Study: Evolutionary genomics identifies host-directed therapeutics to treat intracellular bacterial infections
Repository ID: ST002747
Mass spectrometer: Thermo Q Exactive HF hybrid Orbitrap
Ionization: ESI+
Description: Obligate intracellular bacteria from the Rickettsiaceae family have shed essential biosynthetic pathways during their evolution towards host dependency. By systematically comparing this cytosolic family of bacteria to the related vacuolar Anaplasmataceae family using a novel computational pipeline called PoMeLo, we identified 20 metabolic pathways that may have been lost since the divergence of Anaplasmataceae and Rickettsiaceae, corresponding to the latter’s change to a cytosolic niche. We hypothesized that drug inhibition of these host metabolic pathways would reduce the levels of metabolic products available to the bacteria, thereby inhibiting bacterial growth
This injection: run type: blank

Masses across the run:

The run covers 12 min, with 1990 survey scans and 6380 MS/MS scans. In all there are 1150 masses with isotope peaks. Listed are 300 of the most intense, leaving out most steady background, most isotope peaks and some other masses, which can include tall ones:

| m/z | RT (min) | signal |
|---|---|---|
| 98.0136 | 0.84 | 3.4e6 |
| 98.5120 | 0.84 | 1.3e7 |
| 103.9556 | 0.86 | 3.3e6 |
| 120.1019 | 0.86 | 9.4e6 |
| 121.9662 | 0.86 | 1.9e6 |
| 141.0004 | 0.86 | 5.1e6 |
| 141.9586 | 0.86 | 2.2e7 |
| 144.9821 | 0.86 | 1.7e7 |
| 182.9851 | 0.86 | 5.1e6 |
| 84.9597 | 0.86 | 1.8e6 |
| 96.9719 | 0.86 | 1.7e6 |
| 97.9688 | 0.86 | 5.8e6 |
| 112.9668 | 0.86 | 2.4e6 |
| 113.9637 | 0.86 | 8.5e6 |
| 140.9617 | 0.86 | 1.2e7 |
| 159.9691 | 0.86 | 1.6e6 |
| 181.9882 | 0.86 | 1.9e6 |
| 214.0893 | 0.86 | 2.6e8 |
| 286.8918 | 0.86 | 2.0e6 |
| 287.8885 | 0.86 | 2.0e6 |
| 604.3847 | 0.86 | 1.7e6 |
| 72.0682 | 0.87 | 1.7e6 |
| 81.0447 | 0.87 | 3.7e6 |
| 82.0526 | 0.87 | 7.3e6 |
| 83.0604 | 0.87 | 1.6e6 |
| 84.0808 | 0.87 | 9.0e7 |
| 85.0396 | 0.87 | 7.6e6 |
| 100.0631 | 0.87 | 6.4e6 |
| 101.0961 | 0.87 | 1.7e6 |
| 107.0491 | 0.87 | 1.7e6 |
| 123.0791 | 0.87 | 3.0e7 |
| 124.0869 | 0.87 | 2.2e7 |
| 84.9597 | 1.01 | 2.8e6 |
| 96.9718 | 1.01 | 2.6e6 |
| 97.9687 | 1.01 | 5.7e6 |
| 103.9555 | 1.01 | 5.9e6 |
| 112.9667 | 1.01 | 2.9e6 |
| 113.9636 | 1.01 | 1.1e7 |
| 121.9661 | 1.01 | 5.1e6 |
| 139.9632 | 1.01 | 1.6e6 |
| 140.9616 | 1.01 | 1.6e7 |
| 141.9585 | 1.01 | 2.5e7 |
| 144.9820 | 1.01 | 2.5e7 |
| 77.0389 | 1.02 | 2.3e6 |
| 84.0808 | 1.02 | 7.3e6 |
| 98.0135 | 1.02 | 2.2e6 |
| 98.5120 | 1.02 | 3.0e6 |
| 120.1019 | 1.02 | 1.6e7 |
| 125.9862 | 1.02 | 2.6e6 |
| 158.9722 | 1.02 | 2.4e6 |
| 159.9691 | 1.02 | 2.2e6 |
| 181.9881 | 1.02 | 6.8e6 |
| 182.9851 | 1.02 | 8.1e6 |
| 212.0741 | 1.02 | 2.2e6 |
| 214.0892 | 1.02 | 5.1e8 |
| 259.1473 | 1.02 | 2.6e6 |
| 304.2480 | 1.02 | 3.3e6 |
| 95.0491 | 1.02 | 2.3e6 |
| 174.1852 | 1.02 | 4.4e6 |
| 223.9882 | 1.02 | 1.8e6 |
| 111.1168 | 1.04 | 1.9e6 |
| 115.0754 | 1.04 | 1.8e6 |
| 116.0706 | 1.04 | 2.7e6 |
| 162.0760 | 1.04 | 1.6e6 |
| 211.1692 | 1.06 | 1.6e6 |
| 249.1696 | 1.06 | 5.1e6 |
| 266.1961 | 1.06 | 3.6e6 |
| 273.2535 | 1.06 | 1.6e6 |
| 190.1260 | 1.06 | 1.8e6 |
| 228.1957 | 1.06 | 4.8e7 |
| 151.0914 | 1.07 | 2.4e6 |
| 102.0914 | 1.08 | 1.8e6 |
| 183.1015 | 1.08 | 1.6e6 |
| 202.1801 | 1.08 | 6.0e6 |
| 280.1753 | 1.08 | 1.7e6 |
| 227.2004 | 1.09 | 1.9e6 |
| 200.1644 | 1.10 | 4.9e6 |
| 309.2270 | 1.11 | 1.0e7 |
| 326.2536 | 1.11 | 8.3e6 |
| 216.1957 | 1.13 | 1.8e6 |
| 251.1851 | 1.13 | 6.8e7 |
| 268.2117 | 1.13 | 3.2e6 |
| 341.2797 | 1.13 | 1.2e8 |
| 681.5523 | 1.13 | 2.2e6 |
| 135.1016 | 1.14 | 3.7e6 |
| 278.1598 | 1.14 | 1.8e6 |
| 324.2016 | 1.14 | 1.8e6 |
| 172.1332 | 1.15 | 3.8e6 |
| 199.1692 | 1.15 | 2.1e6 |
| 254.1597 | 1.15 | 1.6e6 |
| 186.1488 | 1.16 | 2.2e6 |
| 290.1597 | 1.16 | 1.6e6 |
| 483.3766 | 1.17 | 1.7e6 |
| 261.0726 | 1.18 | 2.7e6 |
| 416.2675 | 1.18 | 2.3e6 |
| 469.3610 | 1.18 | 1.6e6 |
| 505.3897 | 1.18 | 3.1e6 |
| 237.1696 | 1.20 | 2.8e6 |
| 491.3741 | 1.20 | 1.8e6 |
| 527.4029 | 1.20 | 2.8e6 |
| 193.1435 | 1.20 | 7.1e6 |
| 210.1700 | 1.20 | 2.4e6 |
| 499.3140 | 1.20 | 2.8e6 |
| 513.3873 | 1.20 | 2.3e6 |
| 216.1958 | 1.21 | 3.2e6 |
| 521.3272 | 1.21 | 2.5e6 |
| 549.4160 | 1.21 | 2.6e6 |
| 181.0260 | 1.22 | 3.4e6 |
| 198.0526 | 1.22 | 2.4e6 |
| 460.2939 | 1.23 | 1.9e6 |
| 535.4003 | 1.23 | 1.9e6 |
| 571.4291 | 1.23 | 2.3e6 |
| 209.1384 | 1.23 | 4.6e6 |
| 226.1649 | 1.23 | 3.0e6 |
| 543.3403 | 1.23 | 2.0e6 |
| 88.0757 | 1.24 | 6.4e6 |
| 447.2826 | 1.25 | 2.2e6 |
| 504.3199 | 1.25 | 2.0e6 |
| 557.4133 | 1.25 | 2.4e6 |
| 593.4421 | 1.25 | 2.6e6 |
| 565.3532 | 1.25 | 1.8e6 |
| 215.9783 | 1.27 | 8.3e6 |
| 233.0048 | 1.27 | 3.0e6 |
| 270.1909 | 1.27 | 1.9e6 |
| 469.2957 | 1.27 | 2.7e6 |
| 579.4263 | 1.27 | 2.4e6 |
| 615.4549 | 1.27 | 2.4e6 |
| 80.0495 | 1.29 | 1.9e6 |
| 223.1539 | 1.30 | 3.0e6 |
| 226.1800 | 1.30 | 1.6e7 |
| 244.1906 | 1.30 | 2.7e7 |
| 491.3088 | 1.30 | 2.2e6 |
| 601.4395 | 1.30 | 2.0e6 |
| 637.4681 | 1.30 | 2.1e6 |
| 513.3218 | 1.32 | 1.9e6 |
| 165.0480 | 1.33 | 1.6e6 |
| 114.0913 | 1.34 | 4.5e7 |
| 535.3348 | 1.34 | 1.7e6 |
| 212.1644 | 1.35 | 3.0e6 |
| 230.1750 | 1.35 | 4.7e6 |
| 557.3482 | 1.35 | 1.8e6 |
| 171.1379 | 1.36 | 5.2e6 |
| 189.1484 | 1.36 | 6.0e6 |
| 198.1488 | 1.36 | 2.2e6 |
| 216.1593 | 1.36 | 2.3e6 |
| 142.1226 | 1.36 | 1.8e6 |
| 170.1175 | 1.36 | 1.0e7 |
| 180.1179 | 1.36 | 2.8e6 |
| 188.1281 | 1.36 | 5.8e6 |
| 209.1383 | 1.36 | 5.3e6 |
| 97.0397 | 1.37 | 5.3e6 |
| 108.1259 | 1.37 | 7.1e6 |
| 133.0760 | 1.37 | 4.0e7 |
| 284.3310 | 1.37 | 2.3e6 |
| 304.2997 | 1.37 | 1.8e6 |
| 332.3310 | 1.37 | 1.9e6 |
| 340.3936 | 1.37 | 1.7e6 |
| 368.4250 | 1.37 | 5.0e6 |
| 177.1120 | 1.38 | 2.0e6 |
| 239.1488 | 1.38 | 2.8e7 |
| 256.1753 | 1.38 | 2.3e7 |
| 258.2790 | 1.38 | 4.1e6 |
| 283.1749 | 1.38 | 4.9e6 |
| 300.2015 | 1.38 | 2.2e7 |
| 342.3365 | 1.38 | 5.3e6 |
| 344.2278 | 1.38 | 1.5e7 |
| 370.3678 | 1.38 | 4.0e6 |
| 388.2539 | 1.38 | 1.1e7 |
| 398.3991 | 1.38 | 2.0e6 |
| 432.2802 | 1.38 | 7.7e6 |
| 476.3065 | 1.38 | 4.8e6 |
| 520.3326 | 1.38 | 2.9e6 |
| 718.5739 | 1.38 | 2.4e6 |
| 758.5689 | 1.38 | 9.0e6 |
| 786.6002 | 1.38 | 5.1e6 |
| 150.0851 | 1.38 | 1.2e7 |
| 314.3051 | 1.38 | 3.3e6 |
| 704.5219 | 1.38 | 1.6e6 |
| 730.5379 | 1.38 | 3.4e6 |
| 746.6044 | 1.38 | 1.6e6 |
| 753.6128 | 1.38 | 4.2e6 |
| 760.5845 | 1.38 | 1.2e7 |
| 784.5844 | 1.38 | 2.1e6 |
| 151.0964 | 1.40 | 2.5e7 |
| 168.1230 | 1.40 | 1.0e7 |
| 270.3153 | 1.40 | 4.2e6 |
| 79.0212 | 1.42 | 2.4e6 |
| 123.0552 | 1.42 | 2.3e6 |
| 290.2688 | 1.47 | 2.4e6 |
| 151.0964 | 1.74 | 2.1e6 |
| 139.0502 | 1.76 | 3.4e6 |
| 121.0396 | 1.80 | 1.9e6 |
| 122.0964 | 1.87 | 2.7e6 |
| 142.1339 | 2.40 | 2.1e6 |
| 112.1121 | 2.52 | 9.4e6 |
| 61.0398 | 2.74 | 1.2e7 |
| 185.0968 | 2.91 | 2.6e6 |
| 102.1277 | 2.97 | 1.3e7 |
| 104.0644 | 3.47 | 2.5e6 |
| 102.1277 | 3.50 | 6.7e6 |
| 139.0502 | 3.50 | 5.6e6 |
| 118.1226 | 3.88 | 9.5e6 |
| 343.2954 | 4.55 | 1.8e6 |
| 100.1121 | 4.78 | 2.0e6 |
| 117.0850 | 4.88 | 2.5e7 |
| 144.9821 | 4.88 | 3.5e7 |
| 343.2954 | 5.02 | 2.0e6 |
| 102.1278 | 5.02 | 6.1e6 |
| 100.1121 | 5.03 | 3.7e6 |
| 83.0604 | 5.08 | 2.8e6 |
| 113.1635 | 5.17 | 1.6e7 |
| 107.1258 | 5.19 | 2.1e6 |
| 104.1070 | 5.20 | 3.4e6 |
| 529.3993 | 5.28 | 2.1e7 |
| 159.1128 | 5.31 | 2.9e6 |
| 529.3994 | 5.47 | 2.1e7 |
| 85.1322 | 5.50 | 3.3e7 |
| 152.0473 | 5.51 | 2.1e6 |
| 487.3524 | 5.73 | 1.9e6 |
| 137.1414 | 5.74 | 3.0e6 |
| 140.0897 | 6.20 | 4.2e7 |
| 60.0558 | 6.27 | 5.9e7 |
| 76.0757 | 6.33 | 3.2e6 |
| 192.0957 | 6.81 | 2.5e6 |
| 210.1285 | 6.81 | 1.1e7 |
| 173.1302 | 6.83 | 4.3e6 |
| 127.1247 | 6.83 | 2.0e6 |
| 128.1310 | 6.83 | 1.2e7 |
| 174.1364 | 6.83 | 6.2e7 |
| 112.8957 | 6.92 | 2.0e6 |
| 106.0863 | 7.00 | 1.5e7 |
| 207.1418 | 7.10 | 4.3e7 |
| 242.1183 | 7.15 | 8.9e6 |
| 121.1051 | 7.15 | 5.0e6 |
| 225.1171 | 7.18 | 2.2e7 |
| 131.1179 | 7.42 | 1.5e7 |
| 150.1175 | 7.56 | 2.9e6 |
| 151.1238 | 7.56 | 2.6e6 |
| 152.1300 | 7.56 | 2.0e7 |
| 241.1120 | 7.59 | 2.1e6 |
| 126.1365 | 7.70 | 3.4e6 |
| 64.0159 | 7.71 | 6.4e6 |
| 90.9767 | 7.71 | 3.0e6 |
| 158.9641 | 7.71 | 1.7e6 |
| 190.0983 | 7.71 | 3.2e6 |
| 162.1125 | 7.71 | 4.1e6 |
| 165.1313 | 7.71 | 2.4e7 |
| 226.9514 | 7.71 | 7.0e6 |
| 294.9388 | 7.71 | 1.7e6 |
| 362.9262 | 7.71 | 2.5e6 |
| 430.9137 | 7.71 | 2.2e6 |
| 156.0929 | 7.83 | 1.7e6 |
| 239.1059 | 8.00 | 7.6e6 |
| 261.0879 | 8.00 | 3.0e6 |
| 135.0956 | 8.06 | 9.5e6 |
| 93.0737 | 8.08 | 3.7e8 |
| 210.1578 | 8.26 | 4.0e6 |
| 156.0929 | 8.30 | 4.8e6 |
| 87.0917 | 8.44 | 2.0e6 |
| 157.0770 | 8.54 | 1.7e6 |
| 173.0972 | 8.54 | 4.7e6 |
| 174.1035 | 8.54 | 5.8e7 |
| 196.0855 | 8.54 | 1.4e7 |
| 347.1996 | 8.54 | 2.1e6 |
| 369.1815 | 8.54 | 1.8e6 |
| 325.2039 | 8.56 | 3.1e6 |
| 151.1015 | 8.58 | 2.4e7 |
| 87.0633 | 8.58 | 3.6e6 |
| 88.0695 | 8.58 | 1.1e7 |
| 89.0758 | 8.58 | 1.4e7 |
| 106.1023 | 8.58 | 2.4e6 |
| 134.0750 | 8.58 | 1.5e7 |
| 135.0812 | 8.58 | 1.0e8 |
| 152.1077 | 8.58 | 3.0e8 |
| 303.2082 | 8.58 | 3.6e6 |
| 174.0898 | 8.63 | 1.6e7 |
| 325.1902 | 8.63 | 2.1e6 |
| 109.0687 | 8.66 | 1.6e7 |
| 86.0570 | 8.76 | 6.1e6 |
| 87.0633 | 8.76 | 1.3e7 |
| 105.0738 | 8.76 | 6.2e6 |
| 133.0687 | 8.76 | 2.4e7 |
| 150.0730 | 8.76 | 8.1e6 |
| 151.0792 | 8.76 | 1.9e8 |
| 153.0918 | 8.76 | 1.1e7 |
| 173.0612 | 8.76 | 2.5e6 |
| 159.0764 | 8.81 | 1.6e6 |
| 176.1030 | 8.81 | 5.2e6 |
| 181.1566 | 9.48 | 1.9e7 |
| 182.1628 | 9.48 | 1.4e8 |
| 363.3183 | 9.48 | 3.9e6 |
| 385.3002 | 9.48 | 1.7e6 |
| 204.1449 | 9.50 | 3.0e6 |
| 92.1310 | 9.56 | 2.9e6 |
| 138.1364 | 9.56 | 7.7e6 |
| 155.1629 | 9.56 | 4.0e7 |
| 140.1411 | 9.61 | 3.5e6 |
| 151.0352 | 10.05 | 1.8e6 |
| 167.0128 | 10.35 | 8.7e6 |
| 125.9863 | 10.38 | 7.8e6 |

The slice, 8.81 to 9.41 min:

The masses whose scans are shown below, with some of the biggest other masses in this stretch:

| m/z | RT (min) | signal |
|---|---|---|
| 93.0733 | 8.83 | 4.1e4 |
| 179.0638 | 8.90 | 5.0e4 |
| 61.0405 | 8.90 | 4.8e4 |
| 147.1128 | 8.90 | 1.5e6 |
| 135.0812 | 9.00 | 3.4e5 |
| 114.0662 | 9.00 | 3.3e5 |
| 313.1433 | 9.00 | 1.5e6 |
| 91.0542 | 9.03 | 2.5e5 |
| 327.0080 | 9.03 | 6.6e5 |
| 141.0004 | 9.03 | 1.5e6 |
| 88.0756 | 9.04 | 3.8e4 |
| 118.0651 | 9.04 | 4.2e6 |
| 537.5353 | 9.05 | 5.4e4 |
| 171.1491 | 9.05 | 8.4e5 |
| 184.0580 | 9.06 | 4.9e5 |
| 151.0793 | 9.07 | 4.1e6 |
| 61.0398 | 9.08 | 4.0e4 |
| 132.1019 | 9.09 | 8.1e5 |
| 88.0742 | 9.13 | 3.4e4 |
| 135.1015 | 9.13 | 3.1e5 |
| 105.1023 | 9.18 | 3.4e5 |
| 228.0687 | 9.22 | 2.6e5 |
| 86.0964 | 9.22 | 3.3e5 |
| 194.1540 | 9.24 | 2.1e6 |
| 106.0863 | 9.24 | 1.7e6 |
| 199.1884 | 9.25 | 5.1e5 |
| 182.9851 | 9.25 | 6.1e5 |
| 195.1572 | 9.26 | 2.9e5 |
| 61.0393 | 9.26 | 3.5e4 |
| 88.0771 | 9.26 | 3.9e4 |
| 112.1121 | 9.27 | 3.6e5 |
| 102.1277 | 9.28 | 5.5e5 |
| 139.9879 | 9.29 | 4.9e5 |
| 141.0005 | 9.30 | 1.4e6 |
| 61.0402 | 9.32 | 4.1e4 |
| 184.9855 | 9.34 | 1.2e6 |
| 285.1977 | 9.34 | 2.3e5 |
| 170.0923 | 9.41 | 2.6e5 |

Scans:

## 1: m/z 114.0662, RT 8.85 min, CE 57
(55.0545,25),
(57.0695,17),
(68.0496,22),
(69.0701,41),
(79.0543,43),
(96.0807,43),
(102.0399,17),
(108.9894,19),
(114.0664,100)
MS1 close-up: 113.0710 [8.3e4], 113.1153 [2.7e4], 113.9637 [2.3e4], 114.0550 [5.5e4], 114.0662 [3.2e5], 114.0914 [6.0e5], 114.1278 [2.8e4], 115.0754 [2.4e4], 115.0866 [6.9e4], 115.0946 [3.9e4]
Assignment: Ion C4H8N3O+, likely [M+H]+ of C4H7N3O; structure open. The spectrum may be mixed.

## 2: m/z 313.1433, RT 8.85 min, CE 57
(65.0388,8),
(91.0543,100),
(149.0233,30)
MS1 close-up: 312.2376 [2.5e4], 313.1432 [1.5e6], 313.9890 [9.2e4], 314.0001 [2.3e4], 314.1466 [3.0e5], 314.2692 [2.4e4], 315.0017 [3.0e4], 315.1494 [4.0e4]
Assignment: Likely Benzyl butyl phthalate, CCCCOC(=O)c1ccccc1C(=O)OCc1ccccc1 or a close isomer (C19H20O4, [M+H]+). Estimated probability 0.85. Class: Benzene and substituted derivatives.
Annotated peaks:
  149.0233 C8H5O3+ (loss of C11H16O)
  91.0543 C7H7+
  65.0388 C5H5+

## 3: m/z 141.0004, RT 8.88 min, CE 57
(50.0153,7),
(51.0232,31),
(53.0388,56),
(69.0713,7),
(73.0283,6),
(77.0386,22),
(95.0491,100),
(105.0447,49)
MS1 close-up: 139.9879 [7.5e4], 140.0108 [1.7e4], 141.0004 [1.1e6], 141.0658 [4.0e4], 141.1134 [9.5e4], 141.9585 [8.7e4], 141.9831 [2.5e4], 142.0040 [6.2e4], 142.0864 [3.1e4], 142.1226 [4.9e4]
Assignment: Ion formula C6H5O2S+; adduct and structure open. Much of the strong signal is not assigned to this ion.

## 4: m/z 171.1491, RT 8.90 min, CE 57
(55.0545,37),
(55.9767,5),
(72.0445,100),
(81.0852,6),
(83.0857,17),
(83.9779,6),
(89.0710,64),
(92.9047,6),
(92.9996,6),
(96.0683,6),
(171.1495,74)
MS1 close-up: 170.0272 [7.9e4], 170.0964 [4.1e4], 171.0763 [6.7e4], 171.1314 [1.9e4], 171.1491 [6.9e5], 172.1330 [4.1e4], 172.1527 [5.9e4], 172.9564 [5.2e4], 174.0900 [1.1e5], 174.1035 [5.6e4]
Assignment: Ion C9H19N2O+, likely [M+H]+ of C9H18N2O; structure open. Estimated probability 0.88.
Annotated peaks:
  171.1495 C9H19N2O+ (precursor)
  89.0710 C3H9N2O+ (loss of C6H10)
  83.0857 C6H11+ (loss of C3H8N2O)
  72.0445 C3H6NO+ (loss of C6H13N)
  55.0545 C4H7+ (loss of C5H12N2O)
Possible structures for C9H18N2O [M+H]+ (probability):
  0.27 3-Cyclohexyl-1,1-dimethylurea, CN(C)C(=O)NC1CCCCC1
  0.73 something else

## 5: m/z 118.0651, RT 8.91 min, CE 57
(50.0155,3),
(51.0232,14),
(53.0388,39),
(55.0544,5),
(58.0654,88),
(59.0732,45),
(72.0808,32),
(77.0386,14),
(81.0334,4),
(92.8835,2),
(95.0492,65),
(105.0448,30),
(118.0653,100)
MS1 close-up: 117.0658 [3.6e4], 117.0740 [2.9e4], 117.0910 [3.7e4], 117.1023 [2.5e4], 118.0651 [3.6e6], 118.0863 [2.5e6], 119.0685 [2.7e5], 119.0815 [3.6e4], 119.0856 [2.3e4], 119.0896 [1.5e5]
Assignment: Ion formula C8H8N+; adduct and structure open.

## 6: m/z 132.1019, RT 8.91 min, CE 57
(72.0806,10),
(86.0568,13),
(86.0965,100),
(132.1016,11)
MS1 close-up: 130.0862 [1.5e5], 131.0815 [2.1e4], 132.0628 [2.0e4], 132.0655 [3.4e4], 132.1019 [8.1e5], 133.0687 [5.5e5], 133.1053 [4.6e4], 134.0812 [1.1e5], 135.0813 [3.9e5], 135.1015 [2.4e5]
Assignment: [M+H]+ of C6H13NO2; a weak lead is Leucine, CC(C)CC(N)C(=O)O or something close to it. Estimated probability 0.54. Class: Carboxylic acids and derivatives.
Annotated peaks:
  132.1016 C6H14NO2+ (precursor)
  86.0965 C5H12N+ (loss of CH2O2)
  72.0806 C4H10N+ (loss of C2H4O2)
Possible structures for C6H13NO2 [M+H]+ (probability):
  0.27 Leucine, CC(C)CC(N)C(=O)O
  0.09 Isoleucine, CCC(C)C(N)C(=O)O
  0.64 something else

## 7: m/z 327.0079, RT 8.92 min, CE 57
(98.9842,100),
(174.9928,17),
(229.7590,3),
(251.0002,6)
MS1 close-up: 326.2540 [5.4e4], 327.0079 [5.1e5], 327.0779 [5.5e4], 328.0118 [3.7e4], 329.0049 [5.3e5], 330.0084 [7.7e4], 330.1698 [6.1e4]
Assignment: Tentative composition C9H19Cl3O4P+. Estimated probability 0.80.
Possible structures for C9H18Cl3O4P [M+H]+ (probability):
  0.39 Tris(2-chloropropyl) phosphate, CC(Cl)COP(=O)(OCC(C)Cl)OCC(C)Cl
  0.17 Tris(1-chloro-2-propyl)phosphate, CC(CCl)OP(=O)(OC(C)CCl)OC(C)CCl
  0.06 bis(1-chloropropan-2-yl) 2-chloropropyl phosphate, CC(Cl)COP(=O)(OC(C)CCl)OC(C)CCl
  0.04 1-chloropropan-2-yl bis(2-chloropropyl) phosphate, CC(Cl)COP(=O)(OCC(C)Cl)OC(C)CCl
  0.04 Tris(3-chloropropyl) phosphate, O=P(OCCCCl)(OCCCCl)OCCCCl
  0.30 something else

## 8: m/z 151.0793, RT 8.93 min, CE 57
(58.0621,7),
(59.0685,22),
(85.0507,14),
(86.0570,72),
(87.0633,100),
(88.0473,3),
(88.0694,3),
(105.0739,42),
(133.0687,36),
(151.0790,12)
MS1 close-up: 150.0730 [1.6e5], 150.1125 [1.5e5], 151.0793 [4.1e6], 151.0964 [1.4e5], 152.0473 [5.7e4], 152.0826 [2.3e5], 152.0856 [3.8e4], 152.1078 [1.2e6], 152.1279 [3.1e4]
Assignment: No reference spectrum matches. No confident formula. Mass differences fit H2O to 133.0687, CH2O2 to 105.0739, CH2O2 + H2O to 87.0633.

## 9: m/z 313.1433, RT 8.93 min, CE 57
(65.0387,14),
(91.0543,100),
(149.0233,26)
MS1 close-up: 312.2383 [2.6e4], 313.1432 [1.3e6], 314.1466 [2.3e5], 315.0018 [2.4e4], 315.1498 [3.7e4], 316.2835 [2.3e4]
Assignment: Likely Benzyl butyl phthalate, CCCCOC(=O)c1ccccc1C(=O)OCc1ccccc1 or a close isomer (C19H20O4, [M+H]+). Estimated probability 0.85. Class: Benzene and substituted derivatives.
Annotated peaks:
  149.0233 C8H5O3+ (loss of C11H16O)
  91.0543 C7H7+
  65.0387 C5H5+

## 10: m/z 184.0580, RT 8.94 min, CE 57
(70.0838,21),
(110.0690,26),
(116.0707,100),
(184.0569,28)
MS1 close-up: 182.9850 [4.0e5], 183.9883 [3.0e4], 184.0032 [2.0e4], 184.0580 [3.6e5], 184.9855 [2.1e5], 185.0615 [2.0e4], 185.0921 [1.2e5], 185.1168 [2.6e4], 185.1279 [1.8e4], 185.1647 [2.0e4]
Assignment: Ion C6H11NNaO4+, likely [M+Na]+ of C6H11NO4; structure open. This ion alone may not settle the call. Estimated probability 0.84.
Annotated peaks:
  184.0569 C6H11NNaO4+ (precursor)
  116.0707 C5H10NO2+ (loss of CHNaO2)

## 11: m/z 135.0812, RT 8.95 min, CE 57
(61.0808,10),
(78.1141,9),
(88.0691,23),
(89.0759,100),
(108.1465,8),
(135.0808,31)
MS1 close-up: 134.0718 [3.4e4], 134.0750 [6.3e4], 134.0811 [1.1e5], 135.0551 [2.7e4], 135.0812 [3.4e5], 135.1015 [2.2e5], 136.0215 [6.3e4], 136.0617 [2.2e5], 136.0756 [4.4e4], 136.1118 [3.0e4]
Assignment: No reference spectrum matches. Formula candidates: C6H12FO2+, score 1.00. Top candidate: [M+H]+ of C6H11FO2. Mass differences fit CH2O2 to 89.0759.

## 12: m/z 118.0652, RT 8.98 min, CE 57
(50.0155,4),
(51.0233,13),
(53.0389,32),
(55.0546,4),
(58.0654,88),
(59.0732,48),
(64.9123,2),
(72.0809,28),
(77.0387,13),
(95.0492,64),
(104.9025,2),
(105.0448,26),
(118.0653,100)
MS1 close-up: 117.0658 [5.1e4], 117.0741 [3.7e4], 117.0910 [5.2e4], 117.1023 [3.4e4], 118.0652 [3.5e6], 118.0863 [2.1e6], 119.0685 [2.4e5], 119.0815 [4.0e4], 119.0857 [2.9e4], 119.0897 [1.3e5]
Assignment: Ion formula C8H8N+; adduct and structure open.

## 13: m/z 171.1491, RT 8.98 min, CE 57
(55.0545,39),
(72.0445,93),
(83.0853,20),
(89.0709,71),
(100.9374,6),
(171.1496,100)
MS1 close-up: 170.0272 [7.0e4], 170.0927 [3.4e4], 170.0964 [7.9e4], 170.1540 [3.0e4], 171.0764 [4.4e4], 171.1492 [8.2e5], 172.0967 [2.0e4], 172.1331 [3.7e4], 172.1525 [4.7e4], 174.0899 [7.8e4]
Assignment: Ion C9H19N2O+, likely [M+H]+ of C9H18N2O; structure open. Estimated probability 0.89.
Annotated peaks:
  171.1496 C9H19N2O+ (precursor)
  89.0709 C3H9N2O+ (loss of C6H10)
  83.0853 C6H11+ (loss of C3H8N2O)
  72.0445 C3H6NO+ (loss of C6H13N)
  55.0545 C4H7+ (loss of C5H12N2O)
Possible structures for C9H18N2O [M+H]+ (probability):
  0.28 3-Cyclohexyl-1,1-dimethylurea, CN(C)C(=O)NC1CCCCC1
  0.72 something else

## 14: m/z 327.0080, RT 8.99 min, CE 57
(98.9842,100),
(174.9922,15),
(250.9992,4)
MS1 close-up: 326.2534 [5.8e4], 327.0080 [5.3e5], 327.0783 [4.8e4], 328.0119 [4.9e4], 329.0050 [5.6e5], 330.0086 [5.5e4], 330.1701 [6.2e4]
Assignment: Tentative composition C9H19Cl3O4P+. Estimated probability 0.80.
Annotated peaks:
  250.9992 C6H14Cl2O4P+ (loss of C3H5Cl)
Possible structures for C9H18Cl3O4P [M+H]+ (probability):
  0.39 Tris(2-chloropropyl) phosphate, CC(Cl)COP(=O)(OCC(C)Cl)OCC(C)Cl
  0.17 Tris(1-chloro-2-propyl)phosphate, CC(CCl)OP(=O)(OC(C)CCl)OC(C)CCl
  0.06 bis(1-chloropropan-2-yl) 2-chloropropyl phosphate, CC(Cl)COP(=O)(OC(C)CCl)OC(C)CCl
  0.04 1-chloropropan-2-yl bis(2-chloropropyl) phosphate, CC(Cl)COP(=O)(OCC(C)Cl)OC(C)CCl
  0.04 Tris(3-chloropropyl) phosphate, O=P(OCCCCl)(OCCCCl)OCCCCl
  0.30 something else

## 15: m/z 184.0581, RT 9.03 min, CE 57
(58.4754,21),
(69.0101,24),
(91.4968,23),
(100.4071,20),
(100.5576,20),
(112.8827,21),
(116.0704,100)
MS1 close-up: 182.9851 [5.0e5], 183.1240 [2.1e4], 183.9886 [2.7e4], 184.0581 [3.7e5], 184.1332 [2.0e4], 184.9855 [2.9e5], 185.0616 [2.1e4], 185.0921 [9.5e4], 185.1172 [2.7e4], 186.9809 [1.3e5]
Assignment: Ion formula C6H11NNaO4+; adduct and structure open. This ion alone may not settle the call. Much of the strong signal is not assigned to this ion.

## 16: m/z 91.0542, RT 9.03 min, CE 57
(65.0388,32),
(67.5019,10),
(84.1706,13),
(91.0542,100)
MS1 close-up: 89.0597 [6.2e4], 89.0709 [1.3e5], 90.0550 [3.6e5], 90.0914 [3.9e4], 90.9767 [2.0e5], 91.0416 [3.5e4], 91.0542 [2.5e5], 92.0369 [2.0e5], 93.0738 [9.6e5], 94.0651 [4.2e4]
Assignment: Ion formula C7H7+; adduct and structure open. Possibly formed in the source. Estimated probability 0.97.
Annotated peaks:
  91.0542 C7H7+ (precursor)
  65.0388 C5H5+ (loss of C2H2)

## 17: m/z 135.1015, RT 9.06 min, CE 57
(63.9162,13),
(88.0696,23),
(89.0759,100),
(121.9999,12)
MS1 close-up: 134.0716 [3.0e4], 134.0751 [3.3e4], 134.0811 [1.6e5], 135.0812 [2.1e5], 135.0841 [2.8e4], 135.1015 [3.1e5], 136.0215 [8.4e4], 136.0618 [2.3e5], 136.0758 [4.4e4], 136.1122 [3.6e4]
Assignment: Tentative composition C6H15O3+. Much of the strong signal is not assigned to this ion.

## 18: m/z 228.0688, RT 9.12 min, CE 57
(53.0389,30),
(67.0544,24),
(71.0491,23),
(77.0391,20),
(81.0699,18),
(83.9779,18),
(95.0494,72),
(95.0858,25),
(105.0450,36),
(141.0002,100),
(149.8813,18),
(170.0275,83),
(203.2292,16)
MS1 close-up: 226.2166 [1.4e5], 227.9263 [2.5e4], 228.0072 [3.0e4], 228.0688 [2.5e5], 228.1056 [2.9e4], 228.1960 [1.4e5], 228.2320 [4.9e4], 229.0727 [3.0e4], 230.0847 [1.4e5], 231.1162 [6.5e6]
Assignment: Ion C10H14NO3S+, likely [M+H]+ of C10H13NO3S; structure open. Estimated probability 0.98. Class: Benzene and substituted derivatives.
Annotated peaks:
  170.0275 C7H8NO2S+ (loss of C3H6O)
  141.0002 C6H5O2S+ (loss of C4H9NO)
  95.0858 C7H11+ (loss of C3H3NO3S)
  95.0494 C6H7O+ (loss of C4H7NO2S)
  81.0699 C6H9+ (loss of C4H5NO3S)
  77.0391 C6H5+ (loss of C4H9NO3S)
  71.0491 C4H7O+ (loss of C6H7NO2S)
  67.0544 C5H7+ (loss of C5H7NO3S)
  53.0389 C4H5+ (loss of C6H9NO3S)
Possible structures for C10H13NO3S [M+H]+ (probability):
  0.24 N-(3-oxobutyl)benzenesulfonamide, CC(=O)CCNS(=O)(=O)c1ccccc1
  0.76 something else

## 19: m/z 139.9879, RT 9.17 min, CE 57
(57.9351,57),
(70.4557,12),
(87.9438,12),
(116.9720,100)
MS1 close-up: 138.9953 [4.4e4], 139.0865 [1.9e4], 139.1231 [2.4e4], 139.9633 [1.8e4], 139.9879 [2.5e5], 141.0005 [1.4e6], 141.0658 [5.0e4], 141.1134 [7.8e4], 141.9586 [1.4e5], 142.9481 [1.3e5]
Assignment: Likely inorganic or metal-containing ion. This scan alone may not settle the call. Estimated probability 0.78.

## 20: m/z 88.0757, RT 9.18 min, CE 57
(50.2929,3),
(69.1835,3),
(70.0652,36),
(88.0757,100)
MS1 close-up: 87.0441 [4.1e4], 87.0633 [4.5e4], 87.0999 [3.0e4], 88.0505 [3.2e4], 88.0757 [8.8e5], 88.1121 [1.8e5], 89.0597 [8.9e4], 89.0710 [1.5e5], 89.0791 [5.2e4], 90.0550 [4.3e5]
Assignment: Ion C4H10NO+, likely [M+H]+ of C4H9NO; structure open. This scan alone may not settle the call. Estimated probability 0.90.
Annotated peaks:
  88.0757 C4H10NO+ (precursor)
  70.0652 C4H8N+ (loss of H2O)
Possible structures for C4H9NO [M+H]+ (probability):
  0.14 Isobutyramide, CC(C)C(N)=O
  0.04 2-(1-Aziridinyl)ethanol, OCCN1CC1
  0.03 pyrrolidin-3-ol, OC1CCNC1
  0.79 something else

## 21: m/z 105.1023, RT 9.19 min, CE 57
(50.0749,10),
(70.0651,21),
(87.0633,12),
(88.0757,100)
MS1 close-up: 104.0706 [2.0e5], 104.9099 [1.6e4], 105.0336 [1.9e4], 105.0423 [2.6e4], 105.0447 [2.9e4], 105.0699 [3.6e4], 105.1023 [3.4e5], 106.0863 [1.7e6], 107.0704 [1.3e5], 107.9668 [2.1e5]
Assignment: [M+H]+ of C4H12N2O; best candidate, uncertain: Aminoethylethanolamine, NCCNCCO. Estimated probability 0.56.
Annotated peaks:
  88.0757 C4H10NO+ (loss of NH3)
  70.0651 C4H8N+ (loss of H2O + NH3)
Possible structures for C4H12N2O [M+H]+ (probability):
  0.56 Aminoethylethanolamine, NCCNCCO
  0.05 4,4-diaminobutan-2-ol, CC(O)CC(N)N
  0.39 something else

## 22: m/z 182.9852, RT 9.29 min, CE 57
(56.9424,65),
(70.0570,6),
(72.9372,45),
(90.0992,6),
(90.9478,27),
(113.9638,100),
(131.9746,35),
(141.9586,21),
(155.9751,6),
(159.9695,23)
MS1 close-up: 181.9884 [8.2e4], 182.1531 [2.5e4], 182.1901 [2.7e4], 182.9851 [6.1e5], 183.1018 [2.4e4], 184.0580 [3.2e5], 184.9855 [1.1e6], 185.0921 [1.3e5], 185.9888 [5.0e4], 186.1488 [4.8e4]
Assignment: Likely inorganic or metal-containing ion. Estimated probability 0.80.

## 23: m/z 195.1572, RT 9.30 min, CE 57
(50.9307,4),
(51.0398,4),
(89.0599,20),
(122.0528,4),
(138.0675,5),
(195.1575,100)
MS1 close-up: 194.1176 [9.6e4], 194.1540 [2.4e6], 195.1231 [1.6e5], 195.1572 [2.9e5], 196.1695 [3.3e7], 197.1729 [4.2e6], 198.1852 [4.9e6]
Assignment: Ion formula C12H20NO+; adduct and structure open. The selected precursor is its M+1 isotope peak.

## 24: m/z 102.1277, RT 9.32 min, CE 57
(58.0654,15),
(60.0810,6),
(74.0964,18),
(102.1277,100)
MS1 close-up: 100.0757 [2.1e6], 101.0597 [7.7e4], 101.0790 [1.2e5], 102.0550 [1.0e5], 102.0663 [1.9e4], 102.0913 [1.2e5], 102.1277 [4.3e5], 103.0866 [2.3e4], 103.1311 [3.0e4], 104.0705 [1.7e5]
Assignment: Ion C6H16N+, likely [M+H]+ of C6H15N; structure open. Estimated probability 0.84. Class: Organonitrogen compounds.
Annotated peaks:
  102.1277 C6H16N+ (precursor)
  74.0964 C4H12N+ (loss of C2H4)
  60.0810 C3H10N+ (loss of C3H6)
  58.0654 C3H8N+ (loss of C3H8)
Possible structures for C6H15N [M+H]+ (probability):
  0.41 Triethylamine, CCN(CC)CC
  0.17 hexylamine, CCCCCCN
  0.03 1,3-Dimethylbutylamine, CC(C)CC(C)N
  0.39 something else

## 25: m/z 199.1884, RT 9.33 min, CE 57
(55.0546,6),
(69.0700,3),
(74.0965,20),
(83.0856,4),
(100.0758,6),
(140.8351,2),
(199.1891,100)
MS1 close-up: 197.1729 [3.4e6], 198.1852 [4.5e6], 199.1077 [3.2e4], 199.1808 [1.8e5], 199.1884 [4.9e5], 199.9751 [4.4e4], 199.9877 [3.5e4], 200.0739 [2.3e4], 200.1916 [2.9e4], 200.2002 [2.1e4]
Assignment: [M+H]+ of C12H23NO; best candidate, uncertain: Azacyclotridecan-2-one, O=C1CCCCCCCCCCCN1. The selected precursor is its M+1 isotope peak. Estimated probability 0.52.

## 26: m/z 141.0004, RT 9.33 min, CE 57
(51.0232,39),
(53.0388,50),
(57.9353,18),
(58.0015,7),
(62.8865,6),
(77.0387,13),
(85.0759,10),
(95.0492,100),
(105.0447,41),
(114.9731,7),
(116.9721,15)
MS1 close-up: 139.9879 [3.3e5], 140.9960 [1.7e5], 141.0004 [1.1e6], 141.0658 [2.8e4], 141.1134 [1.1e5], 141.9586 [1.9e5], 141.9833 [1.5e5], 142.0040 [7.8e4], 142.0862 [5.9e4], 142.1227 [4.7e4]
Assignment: Ion formula C6H5O2S+; adduct and structure open. Much of the strong signal is not assigned to this ion.

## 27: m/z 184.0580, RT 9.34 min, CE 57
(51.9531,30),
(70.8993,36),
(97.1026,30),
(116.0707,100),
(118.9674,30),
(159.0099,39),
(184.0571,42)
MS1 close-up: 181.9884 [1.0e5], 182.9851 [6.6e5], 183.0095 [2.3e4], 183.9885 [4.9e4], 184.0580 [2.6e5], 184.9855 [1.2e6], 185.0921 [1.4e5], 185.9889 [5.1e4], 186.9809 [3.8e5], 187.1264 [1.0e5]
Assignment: Ion formula C6H11NNaO4+; adduct and structure open. This ion alone may not settle the call. Much of the strong signal is not assigned to this ion.

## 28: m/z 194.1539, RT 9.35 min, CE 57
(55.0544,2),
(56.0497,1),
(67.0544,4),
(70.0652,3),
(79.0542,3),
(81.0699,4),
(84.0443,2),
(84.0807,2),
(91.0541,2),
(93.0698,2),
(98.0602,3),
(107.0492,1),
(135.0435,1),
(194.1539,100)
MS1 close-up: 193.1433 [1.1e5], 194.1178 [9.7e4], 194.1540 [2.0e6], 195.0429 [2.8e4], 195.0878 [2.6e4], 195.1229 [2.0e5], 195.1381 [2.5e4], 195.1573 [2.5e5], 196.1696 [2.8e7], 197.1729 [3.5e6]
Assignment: Ion C12H20NO+, likely [M+H]+ of C12H19NO; structure open. Estimated probability 0.85.
Annotated peaks:
  194.1539 C12H20NO+ (precursor)
  107.0492 C7H7O+ (loss of C5H13N)
  98.0602 C5H8NO+ (loss of C7H12)
  93.0698 C7H9+ (loss of C5H11NO)
  91.0541 C7H7+ (loss of C5H13NO)
  84.0807 C5H10N+ (loss of C7H10O)
  84.0443 C4H6NO+ (loss of C8H14)
  81.0699 C6H9+ (loss of C6H11NO)
  79.0542 C6H7+ (loss of C6H13NO)
  70.0652 C4H8N+ (loss of C8H12O)
  67.0544 C5H7+ (loss of C7H13NO)
  56.0497 C3H6N+ (loss of C9H14O)
  55.0544 C4H7+ (loss of C8H13NO)
Possible structures for C12H19NO [M+H]+ (probability):
  0.15 1-azatricyclo[7.3.1.05,13]tridecan-2-one, O=C1CCC2CCCC3CCCN1C32
  0.06 4-methyl-9-azatricyclo[7.3.0.03,5]dodecan-8-one, CC1C2CCC(=O)N3CCCC3CC12
  0.05 C=CCC1CCCC(=O)N2CCCC12
  0.74 something else

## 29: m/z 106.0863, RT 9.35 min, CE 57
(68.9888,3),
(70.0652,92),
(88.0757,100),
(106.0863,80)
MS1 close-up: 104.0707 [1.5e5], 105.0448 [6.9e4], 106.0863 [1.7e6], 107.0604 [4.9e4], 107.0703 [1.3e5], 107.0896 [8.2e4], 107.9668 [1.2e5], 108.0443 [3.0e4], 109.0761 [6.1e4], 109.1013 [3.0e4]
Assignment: Ion C4H12NO2+, likely [M+H]+ of C4H11NO2; structure open. Estimated probability 0.82.
Annotated peaks:
  106.0863 C4H12NO2+ (precursor)
  88.0757 C4H10NO+ (loss of H2O)
  70.0652 C4H8N+ (loss of 2 H2O)
Possible structures for C4H11NO2 [M+H]+ (probability):
  0.36 Diethanolamine, OCCNCCO
  0.10 1-[hydroxy(methyl)amino]propan-2-ol, CC(O)CN(C)O
  0.06 1-aminobutane-1,3-diol, CC(O)CC(N)O
  0.48 something else

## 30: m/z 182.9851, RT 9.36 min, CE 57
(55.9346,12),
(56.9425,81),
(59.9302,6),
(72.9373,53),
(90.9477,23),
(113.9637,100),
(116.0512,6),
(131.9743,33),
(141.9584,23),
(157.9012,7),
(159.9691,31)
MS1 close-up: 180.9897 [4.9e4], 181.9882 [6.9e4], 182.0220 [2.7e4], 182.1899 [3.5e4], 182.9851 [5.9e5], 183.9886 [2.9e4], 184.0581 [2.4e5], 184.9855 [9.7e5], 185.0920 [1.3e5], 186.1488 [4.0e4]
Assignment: Likely inorganic or metal-containing ion. Estimated probability 0.80.

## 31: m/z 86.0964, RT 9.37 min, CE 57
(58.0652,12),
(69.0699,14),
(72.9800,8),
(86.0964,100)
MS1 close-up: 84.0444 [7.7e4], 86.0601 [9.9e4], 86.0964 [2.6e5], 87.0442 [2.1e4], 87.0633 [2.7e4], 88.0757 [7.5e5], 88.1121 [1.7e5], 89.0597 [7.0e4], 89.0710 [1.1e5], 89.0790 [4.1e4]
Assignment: Ion C5H12N+, likely [M+H]+ of C5H11N; structure open. Estimated probability 0.89.
Annotated peaks:
  86.0964 C5H12N+ (precursor)
  69.0699 C5H9+ (loss of NH3)
  58.0652 C3H8N+ (loss of C2H4)
Possible structures for C5H11N [M+H]+ (probability):
  0.20 2-ethyl-2-methylaziridine, CCC1(C)CN1
  0.13 3-methylbut-3-en-2-amine, C=C(C)C(C)N
  0.10 Piperidine, C1CCNCC1
  0.57 something else

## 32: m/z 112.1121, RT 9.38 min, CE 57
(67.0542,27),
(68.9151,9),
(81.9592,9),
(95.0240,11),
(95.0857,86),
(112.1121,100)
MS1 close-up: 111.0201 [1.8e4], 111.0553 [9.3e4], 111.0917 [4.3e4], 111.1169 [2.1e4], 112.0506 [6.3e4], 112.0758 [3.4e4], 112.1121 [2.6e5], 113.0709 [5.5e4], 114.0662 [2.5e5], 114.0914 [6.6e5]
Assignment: Ion formula C7H14N+; adduct and structure open. Estimated probability 1.00.
Annotated peaks:
  112.1121 C7H14N+ (precursor)
  95.0857 C7H11+ (loss of NH3)
  67.0542 C5H7+ (loss of C2H7N)

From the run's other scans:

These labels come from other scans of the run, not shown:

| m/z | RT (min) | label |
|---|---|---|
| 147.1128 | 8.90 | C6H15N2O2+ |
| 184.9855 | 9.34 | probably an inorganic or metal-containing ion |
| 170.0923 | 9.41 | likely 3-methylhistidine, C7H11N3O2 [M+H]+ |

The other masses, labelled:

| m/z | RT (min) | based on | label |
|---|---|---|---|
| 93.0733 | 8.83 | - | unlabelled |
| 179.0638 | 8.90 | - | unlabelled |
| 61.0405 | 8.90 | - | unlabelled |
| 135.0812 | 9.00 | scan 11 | unlabelled |
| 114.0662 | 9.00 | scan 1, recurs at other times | probably C4H7N3O [M+H]+ (the spectrum may be mixed) (perhaps background, or a peak's tail) |
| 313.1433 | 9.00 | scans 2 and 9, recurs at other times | likely Benzyl butyl phthalate or an isomer, C19H20O4 [M+H]+, usually a lab contaminant (perhaps background, or a peak's tail) |
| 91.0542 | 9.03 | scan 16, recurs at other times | probably C7H7+ (perhaps background, or a peak's tail) |
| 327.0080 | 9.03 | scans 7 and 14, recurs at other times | tentatively C9H19Cl3O4P+ (perhaps background, or a peak's tail) |
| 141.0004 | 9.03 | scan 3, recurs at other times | probably C6H5O2S+ (the spectrum may be mixed) (perhaps background, or a peak's tail) |
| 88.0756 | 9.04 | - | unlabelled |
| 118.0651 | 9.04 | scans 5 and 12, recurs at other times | probably C8H8N+ (perhaps background, or a peak's tail) |
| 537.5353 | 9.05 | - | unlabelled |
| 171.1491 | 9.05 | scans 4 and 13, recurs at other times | probably C9H18N2O [M+H]+ (perhaps background, or a peak's tail) |
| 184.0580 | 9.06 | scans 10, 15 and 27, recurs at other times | probably C6H11NO4 [M+Na]+ (perhaps background, or a peak's tail) |
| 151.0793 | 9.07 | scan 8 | unlabelled |
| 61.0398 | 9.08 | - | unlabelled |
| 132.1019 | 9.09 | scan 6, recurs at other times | tentatively Leucine or an isomer, C6H13NO2 [M+H]+ (perhaps background, or a peak's tail) |
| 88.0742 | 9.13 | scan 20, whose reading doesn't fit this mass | unlabelled |
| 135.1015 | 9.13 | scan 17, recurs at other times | tentatively C6H15O3+ (the spectrum may be mixed) (perhaps background, or a peak's tail) |
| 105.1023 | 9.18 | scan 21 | tentatively Aminoethylethanolamine, C4H12N2O [M+H]+ |
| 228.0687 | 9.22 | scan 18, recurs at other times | probably C10H13NO3S [M+H]+ (perhaps background, or a peak's tail) |
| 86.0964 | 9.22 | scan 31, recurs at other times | probably C5H11N [M+H]+ (perhaps background, or a peak's tail) |
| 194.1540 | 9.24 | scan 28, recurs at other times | probably C12H19NO [M+H]+ (perhaps background, or a peak's tail) |
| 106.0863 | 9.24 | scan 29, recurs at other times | probably C4H11NO2 [M+H]+ (perhaps background, or a peak's tail) |
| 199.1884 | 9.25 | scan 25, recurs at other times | perhaps an isotope peak of C12H24NO+ (perhaps background, or a peak's tail) |
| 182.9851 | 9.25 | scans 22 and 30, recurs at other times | probably an inorganic or metal-containing ion (perhaps background, or a peak's tail) |
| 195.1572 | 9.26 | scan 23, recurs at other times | perhaps an isotope peak of C12H20NO+ (perhaps background, or a peak's tail) |
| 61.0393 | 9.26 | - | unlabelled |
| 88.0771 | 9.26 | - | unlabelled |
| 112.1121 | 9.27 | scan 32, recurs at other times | C7H14N+ (perhaps background, or a peak's tail) |
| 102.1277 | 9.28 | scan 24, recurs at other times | probably C6H15N [M+H]+ (perhaps background, or a peak's tail) |
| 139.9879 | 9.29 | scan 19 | probably an inorganic or metal-containing ion |
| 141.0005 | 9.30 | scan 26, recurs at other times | probably C6H5O2S+ (the spectrum may be mixed) (perhaps background, or a peak's tail) |
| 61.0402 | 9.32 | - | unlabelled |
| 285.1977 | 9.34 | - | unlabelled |